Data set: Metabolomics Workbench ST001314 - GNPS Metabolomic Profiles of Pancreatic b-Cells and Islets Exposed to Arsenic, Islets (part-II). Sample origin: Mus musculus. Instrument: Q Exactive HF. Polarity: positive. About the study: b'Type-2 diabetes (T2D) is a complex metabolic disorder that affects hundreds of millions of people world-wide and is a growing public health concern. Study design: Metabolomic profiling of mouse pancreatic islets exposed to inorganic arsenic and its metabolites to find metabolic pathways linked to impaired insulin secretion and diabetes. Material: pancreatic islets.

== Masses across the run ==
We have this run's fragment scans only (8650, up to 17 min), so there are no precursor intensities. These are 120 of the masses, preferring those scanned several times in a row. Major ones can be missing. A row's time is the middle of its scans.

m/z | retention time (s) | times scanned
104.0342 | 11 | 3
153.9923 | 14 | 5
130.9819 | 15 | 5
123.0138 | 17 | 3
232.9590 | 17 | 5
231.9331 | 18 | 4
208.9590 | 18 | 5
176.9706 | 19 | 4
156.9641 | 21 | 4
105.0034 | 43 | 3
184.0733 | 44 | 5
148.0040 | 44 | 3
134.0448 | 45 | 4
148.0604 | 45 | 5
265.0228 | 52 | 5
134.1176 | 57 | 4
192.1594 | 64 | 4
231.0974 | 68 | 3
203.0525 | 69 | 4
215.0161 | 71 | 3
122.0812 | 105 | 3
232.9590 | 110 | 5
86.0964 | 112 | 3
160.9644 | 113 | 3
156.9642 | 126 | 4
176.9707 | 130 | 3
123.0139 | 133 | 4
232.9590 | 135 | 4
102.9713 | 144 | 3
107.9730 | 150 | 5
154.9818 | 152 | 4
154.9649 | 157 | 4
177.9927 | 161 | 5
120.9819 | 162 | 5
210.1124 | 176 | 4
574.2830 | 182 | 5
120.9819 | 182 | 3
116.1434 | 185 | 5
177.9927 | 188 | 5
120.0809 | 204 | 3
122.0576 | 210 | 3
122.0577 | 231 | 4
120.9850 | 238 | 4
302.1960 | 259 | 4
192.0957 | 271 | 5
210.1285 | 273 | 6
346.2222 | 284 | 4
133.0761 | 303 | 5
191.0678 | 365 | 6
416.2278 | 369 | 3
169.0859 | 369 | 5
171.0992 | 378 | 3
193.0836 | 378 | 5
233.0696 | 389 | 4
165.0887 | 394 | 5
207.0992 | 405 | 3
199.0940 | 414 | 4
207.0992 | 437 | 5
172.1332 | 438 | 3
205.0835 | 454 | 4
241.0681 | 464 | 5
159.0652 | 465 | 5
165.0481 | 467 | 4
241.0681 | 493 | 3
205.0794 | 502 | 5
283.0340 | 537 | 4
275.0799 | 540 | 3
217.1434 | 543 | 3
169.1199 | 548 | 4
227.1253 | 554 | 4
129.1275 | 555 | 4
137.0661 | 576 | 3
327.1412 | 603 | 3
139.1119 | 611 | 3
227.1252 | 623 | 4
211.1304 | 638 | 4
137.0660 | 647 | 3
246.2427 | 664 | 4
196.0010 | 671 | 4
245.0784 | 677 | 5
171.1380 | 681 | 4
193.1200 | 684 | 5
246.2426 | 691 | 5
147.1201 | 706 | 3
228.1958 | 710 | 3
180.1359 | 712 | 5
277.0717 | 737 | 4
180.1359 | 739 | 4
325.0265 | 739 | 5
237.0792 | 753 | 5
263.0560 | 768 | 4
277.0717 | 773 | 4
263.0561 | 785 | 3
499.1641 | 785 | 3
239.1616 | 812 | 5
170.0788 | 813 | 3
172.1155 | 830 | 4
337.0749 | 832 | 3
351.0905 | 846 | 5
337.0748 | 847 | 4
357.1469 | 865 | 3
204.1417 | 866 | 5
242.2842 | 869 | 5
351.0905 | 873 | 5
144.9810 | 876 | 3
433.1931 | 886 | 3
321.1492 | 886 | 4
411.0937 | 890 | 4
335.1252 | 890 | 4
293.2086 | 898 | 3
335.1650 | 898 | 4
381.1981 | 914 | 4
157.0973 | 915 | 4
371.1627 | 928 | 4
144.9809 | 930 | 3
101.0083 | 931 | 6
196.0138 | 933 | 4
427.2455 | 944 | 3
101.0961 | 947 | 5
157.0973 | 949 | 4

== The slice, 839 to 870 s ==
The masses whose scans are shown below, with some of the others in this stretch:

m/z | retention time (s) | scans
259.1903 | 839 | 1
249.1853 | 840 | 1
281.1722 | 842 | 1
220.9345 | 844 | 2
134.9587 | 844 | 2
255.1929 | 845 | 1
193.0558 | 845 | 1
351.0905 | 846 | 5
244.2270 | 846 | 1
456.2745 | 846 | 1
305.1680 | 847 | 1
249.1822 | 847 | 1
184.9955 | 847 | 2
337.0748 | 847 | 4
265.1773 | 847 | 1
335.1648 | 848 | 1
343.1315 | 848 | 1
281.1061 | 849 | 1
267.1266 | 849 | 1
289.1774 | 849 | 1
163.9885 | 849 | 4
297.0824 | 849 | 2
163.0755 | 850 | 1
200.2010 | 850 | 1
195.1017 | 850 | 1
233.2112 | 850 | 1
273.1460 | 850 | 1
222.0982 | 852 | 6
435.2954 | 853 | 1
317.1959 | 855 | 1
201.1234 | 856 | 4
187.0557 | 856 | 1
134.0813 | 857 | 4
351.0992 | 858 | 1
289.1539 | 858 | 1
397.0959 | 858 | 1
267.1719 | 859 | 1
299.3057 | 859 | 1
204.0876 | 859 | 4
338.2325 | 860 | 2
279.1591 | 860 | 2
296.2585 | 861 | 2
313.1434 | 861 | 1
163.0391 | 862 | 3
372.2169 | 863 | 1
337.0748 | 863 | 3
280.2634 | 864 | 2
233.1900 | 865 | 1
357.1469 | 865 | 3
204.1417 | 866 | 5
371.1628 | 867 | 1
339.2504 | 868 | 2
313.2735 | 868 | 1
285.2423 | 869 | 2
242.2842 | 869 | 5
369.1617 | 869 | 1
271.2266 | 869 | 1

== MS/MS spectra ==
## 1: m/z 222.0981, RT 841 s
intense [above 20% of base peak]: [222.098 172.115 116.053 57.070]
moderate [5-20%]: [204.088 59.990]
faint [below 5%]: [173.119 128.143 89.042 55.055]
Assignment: [M+H]+ of C9H19NOS2; best candidate, uncertain: hydroxy N,N-dibutylcarbamodithioate, CCCCN(CCCC)C(=S)SO. Confidence 0.60. Class: Organonitrogen compounds.
Candidates for C9H19NOS2 [M+H]+, with the chance of each:
  0.60 hydroxy N,N-dibutylcarbamodithioate, CCCCN(CCCC)C(=S)SO
  0.40 other
Assigned peaks:
  55.055 = C4H7+
  57.070 = C4H9+
  59.990 = CH2NS+
  116.053 = C5H10NS+
  128.143 = C8H18N+ (loss of CH2OS2)
  172.115 = C9H18NS+ (loss of H2OS)
  204.088 = C9H18NS2+ (loss of H2O)
  222.098 = C9H20NOS2+ precursor

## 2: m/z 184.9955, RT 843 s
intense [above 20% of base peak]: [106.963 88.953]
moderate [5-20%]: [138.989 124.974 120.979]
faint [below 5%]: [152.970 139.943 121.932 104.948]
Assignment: Reads as inorganic or metal-containing ion. Confidence 0.80.

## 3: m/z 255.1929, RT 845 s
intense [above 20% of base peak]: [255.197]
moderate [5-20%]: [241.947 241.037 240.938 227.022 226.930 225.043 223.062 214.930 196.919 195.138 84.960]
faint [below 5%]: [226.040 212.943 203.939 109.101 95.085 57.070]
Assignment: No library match. No confident formula.

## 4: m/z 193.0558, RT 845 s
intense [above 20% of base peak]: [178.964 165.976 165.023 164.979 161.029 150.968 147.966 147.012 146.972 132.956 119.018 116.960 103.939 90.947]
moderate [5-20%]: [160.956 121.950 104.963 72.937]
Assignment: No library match. No confident formula. Neutral losses: C2H4 to 165.023, CH4O to 161.029.

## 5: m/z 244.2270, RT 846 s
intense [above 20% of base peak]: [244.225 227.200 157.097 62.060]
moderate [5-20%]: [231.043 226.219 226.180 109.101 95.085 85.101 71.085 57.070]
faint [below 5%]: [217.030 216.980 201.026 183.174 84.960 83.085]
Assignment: Lipid: NAE 12:0 (C14H29NO2, [M+H]+).
Assigned peaks:
  57.070 = C4H9+
  62.060 = C2H8NO+
  71.085 = C5H11+
  83.085 = C6H11+
  85.101 = C6H13+
  95.085 = C7H11+
  109.101 = C8H13+
  183.174 = C12H23O+ (loss of C2H7NO)
  227.200 = C14H27O2+ (loss of NH3)
  244.225 = C14H30NO2+ precursor

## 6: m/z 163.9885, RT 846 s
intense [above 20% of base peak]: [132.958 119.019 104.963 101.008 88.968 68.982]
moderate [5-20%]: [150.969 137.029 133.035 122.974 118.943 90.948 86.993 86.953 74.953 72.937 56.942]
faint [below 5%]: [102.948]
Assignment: Reads as inorganic or metal-containing ion. Confidence 0.80.

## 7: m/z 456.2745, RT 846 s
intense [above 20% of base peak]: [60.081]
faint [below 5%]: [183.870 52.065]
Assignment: Best ion formula, uncertain: C27H38NO5+. Confidence 0.76.
Assigned peaks:
  60.081 = C3H10N+

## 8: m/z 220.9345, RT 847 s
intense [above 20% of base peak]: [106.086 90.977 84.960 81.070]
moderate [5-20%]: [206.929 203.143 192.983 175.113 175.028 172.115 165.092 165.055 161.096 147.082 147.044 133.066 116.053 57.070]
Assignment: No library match. No confident formula.

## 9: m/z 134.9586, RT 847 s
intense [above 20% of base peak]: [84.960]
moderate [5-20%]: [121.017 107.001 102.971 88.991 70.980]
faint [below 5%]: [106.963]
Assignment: Reads as inorganic or metal-containing ion. Confidence 0.80.

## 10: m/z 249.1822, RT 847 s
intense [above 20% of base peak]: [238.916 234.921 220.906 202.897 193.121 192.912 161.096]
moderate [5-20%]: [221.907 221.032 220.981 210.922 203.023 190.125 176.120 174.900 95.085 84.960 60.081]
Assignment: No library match. No confident formula.

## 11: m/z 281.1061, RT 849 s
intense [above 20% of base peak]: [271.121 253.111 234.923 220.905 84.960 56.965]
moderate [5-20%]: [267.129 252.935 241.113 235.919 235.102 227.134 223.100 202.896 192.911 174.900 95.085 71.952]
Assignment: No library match. No confident formula. Neutral losses: CO to 253.111, CH2O2 to 235.102.

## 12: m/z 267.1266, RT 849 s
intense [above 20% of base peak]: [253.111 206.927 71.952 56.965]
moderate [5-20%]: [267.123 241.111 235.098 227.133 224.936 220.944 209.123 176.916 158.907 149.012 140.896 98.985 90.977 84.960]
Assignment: Probably not a sample metabolite as such: calcium adduct ion, CaC13H23O3+. Confidence 0.60.

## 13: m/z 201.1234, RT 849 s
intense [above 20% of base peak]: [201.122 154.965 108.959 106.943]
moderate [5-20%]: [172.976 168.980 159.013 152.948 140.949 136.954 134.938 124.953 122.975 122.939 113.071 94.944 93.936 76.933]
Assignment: Reads as inorganic or metal-containing ion. Confidence 0.80.

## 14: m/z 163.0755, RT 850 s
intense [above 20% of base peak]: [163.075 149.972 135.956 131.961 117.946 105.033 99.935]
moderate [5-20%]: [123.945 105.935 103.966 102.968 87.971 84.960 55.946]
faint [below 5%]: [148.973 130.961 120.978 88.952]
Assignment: Reads as inorganic or metal-containing ion. Confidence 0.80.

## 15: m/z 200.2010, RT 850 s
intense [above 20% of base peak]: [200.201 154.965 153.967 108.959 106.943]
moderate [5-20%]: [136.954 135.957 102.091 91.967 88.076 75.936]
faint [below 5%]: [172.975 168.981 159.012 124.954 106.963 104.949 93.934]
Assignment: The ion is C12H26NO+.

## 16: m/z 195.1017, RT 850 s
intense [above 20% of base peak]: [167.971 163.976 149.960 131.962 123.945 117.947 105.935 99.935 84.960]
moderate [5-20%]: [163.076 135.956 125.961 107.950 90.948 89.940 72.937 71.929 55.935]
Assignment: Reads as inorganic or metal-containing ion. Confidence 0.80.

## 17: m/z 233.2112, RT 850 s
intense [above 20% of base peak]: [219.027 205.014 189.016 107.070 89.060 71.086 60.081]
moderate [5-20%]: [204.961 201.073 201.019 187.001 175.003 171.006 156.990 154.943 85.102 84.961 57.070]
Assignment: Best ion formula, uncertain: C13H29O3+.

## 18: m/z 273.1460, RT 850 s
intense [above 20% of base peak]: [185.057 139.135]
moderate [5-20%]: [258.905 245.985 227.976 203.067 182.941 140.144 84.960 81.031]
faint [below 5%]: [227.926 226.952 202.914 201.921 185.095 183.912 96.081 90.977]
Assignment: Best ion formula, uncertain: C15H22NaO3+. Confidence 0.51.
Assigned peaks:
  81.031 = C3H6NaO+
  185.057 = C10H10NaO2+ (loss of C5H12O)
  203.067 = C10H12NaO3+ (loss of C5H10)

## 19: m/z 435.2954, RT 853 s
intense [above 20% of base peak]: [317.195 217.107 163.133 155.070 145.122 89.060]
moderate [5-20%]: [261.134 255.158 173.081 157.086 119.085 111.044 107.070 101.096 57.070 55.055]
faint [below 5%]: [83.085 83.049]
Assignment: Putatively Bis[2-(2-butoxyethoxy)ethyl] hexandioate (C22H42O8, [M+H]+): CCCCOCCOCCOC(=O)CCCCC(=O)OCCOCCOCCCC.
Assigned peaks:
  55.055 = C4H7+
  57.070 = C4H9+ (*CCCC)
  83.049 = C5H7O+
  83.085 = C6H11+
  89.060 = C4H9O2+
  101.096 = C6H13O+ (*CCOCCCC)
  107.070 = C4H11O3+
  111.044 = C6H7O2+
  145.122 = C8H17O2+ (*CCOCCOCCCC)
  155.070 = C8H11O3+
  157.086 = C8H13O3+
  163.133 = C8H19O3+ (*OCCOCCOCCCC)
  173.081 = C8H13O4+
  217.107 = C10H17O5+
  261.134 = C12H21O6+
  317.195 = C16H29O6+ (*CCOC(=O)CCCCC(=O)OCCOCCOCCCC)

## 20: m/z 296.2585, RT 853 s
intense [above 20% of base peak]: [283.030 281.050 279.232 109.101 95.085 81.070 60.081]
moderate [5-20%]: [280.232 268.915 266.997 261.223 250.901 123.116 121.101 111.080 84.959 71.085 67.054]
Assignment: The ion is C18H34NO2+. Confidence 0.99.
Assigned peaks:
  67.054 = C5H7+
  71.085 = C5H11+
  81.070 = C6H9+
  95.085 = C7H11+
  109.101 = C8H13+
  111.080 = C7H11O+
  121.101 = C9H13+
  123.116 = C9H15+
  279.232 = C18H31O2+ (loss of NH3)

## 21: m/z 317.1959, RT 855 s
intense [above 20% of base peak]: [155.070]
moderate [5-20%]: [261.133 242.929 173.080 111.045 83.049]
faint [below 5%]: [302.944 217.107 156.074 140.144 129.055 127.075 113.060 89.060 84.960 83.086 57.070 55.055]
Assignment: Best ion formula, uncertain: C16H29O6+. Confidence 0.81.
Candidates for C16H30O7 [M+H-H2O]+, with the chance of each:
  0.18 6-[2-[2-(2-butoxyethoxy)ethoxy]ethoxy]-6-oxohexanoic acid, CCCCOCCOCCOCCOC(=O)CCCCC(=O)O
  0.06 CCCCOCCOCCOC(=O)CCCCC(=O)OCCO (in silico)
  0.76 other
Assigned peaks:
  83.049 = C5H7O+
  89.060 = C4H9O2+
  111.045 = C6H7O2+
  127.075 = C7H11O2+
  155.070 = C8H11O3+
  173.080 = C8H13O4+
  261.133 = C12H21O6+ (loss of C4H8)

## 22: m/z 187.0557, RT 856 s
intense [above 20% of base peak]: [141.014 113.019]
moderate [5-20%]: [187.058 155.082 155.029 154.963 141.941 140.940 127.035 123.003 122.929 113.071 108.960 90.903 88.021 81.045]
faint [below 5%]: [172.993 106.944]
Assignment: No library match. No confident formula. Neutral losses: CH4O to 155.029, C2H6O to 141.014.

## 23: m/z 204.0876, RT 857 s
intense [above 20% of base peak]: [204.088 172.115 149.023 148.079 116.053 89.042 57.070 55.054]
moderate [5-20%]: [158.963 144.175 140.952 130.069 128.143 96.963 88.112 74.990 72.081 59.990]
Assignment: The ion is C9H18NS2+. Another ion of the same compound would help confirm this. Confidence 0.95.
Assigned peaks:
  55.054 = C4H7+
  57.070 = C4H9+
  59.990 = CH2NS+
  72.081 = C4H10N+
  88.112 = C5H14N+
  89.042 = C4H9S+
  116.053 = C5H10NS+ (loss of C4H8S)
  128.143 = C8H18N+ (loss of CS2)
  130.069 = C6H12NS+ (loss of C3H6S)
  172.115 = C9H18NS+ (loss of S)
  204.088 = C9H18NS2+ precursor

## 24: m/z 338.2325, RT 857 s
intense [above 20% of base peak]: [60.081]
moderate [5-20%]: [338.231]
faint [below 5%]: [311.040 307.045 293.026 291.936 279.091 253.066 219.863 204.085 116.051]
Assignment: The ion is C19H32NO4+. A better scan would help confirm this. Confidence 0.91.
Assigned peaks:
  60.081 = C3H10N+
  338.231 = C19H32NO4+ precursor

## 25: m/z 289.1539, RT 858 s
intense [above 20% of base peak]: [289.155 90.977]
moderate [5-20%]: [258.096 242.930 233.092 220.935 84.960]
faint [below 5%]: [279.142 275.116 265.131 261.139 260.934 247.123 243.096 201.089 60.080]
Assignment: The ion is C12H27NaO4P+. Another ion of the same compound would help confirm this.

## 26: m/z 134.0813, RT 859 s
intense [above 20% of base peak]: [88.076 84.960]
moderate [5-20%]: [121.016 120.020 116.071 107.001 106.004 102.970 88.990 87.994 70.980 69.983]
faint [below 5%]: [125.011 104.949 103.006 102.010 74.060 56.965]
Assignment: Ion C5H12NO3+, likely [M+H]+ of C5H11NO3; structure open. Much of the strong signal is not assigned to this ion.

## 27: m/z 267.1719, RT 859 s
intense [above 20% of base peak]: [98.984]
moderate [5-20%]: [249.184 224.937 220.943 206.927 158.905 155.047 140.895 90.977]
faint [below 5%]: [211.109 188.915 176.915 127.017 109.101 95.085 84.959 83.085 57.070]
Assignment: [M+H]+ of C12H27O4P; best candidate, uncertain: Tributyl phosphate, CCCCOP(=O)(OCCCC)OCCCC. A better scan would help confirm this. Confidence 0.53.
Candidates for C12H27O4P [M+H]+, with the chance of each:
  0.53 Tributyl phosphate, CCCCOP(=O)(OCCCC)OCCCC
  0.06 Triisobutyl phosphate, CC(C)COP(=O)(OCC(C)C)OCC(C)C
  0.41 other
Assigned peaks:
  98.984 = H4O4P+
  155.047 = C4H12O4P+
  211.109 = C8H20O4P+ (loss of C4H8)

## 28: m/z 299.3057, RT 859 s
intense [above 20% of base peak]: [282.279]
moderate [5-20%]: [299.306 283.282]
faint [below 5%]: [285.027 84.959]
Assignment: [M+H]+ of C18H38N2O; a weak lead is N-(2-aminoethyl)hexadecanamide, CCCCCCCCCCCCCCCC(=O)NCCN or something close to it. Confidence 0.58.
Assigned peaks:
  282.279 = C18H36NO+ (loss of NH3)
  299.306 = C18H39N2O+ precursor

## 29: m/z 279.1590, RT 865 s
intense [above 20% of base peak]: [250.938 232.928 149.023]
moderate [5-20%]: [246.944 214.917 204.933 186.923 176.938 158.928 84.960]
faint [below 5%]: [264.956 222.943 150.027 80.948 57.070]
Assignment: Ion C16H23O4+, likely [M+H]+ of C16H22O4; structure open. Confidence 0.90. Class: Benzene and substituted derivatives.
Candidates for C16H22O4 [M+H]+, with the chance of each:
  0.35 Dibutyl phthalate, CCCCOC(=O)c1ccccc1C(=O)OCCCC
  0.08 Octyl hydrogen phthalate, CCCCCCCCOC(=O)c1ccccc1C(=O)O
  0.07 Diisobutyl phthalate, CC(C)COC(=O)c1ccccc1C(=O)OCC(C)C
  0.04 Butyl isobutyl phthalate, CCCCOC(=O)c1ccccc1C(=O)OCC(C)C
  0.46 other
Assigned peaks:
  149.023 = C8H5O3+

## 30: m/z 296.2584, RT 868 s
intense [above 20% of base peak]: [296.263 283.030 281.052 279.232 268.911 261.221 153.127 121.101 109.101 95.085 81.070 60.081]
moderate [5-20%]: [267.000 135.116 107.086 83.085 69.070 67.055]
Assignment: The ion is C18H34NO2+. Confidence 0.96.
Assigned peaks:
  67.055 = C5H7+
  69.070 = C5H9+
  81.070 = C6H9+
  83.085 = C6H11+
  95.085 = C7H11+
  107.086 = C8H11+
  109.101 = C8H13+
  121.101 = C9H13+
  135.116 = C10H15+
  153.127 = C10H17O+
  261.221 = C18H29O+ (loss of H2O + NH3)
  279.232 = C18H31O2+ (loss of NH3)

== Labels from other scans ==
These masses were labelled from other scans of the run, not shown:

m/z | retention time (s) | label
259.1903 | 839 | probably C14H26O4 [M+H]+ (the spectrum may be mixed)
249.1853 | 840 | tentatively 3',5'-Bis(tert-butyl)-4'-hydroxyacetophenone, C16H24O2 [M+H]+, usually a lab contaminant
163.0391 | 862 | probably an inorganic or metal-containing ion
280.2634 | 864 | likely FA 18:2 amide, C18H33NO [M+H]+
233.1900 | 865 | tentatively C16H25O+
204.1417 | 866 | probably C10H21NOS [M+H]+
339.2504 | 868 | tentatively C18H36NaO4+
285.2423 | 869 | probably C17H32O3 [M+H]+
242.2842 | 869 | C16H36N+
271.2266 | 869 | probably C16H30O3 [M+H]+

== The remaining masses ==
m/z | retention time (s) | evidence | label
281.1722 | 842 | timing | probably [M+Na]+ of the molecule that gives 259.1903 (C14H26O4)
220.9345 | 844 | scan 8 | unassigned
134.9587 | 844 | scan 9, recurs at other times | probably an inorganic or metal-containing ion (perhaps background, or a peak's tail)
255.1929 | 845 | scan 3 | unassigned
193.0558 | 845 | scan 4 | unassigned
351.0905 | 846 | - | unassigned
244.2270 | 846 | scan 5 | NAE 12:0, C14H29NO2 [M+H]+
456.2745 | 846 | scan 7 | tentatively C27H38NO5+
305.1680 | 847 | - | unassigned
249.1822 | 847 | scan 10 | unassigned
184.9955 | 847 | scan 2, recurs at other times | probably an inorganic or metal-containing ion (perhaps background, or a peak's tail)
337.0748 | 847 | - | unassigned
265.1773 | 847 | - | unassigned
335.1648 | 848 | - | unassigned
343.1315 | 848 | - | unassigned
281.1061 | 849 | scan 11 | unassigned
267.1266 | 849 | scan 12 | probably a calcium adduct ion
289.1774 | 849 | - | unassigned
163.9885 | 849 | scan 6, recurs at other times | probably an inorganic or metal-containing ion (perhaps background, or a peak's tail)
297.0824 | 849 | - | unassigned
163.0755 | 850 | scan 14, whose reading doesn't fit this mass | unassigned
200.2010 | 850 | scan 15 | probably C12H26NO+
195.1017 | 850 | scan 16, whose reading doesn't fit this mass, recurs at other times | unassigned (perhaps background, or a peak's tail)
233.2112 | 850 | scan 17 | tentatively C13H29O3+
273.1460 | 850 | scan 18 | tentatively C15H22NaO3+
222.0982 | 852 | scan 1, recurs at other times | tentatively hydroxy N,N-dibutylcarbamodithioate, C9H19NOS2 [M+H]+, usually a lab contaminant (perhaps background, or a peak's tail)
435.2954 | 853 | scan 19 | putatively Bis[2-(2-butoxyethoxy)ethyl] hexandioate, C22H42O8 [M+H]+, usually a lab contaminant
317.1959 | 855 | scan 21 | tentatively C16H29O6+
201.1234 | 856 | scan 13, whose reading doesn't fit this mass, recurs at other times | unassigned (perhaps background, or a peak's tail)
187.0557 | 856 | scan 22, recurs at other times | unassigned (perhaps background, or a peak's tail)
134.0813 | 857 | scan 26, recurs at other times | probably C5H11NO3 [M+H]+ (the spectrum may be mixed) (perhaps background, or a peak's tail)
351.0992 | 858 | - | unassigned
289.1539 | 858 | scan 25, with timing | probably [M+Na]+ of the molecule that gives 267.1719 (tentatively Tributyl phosphate), usually a lab contaminant
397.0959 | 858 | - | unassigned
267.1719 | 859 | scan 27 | tentatively Tributyl phosphate, C12H27O4P [M+H]+, usually a lab contaminant
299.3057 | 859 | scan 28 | tentatively N-(2-aminoethyl)hexadecanamide or an isomer, C18H38N2O [M+H]+, usually a lab contaminant
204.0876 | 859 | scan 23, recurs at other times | probably C9H18NS2+ (perhaps background, or a peak's tail)
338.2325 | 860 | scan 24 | probably C19H32NO4+
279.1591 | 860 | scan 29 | probably C16H22O4 [M+H]+
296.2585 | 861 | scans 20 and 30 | C18H34NO2+
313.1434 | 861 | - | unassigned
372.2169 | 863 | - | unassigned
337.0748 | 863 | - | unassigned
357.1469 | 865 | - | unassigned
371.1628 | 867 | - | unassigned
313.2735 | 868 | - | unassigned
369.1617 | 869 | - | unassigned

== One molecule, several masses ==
- At 839 s, 2 masses probably come from one molecule, C14H26O4: 259.1903 [M+H]+ and 281.1722 [M+Na]+.
- At 859 s, 2 masses probably come from one molecule, tentatively Tributyl phosphate (C12H27O4P), usually a lab contaminant: 267.1719 [M+H]+ and 289.1539 [M+Na]+.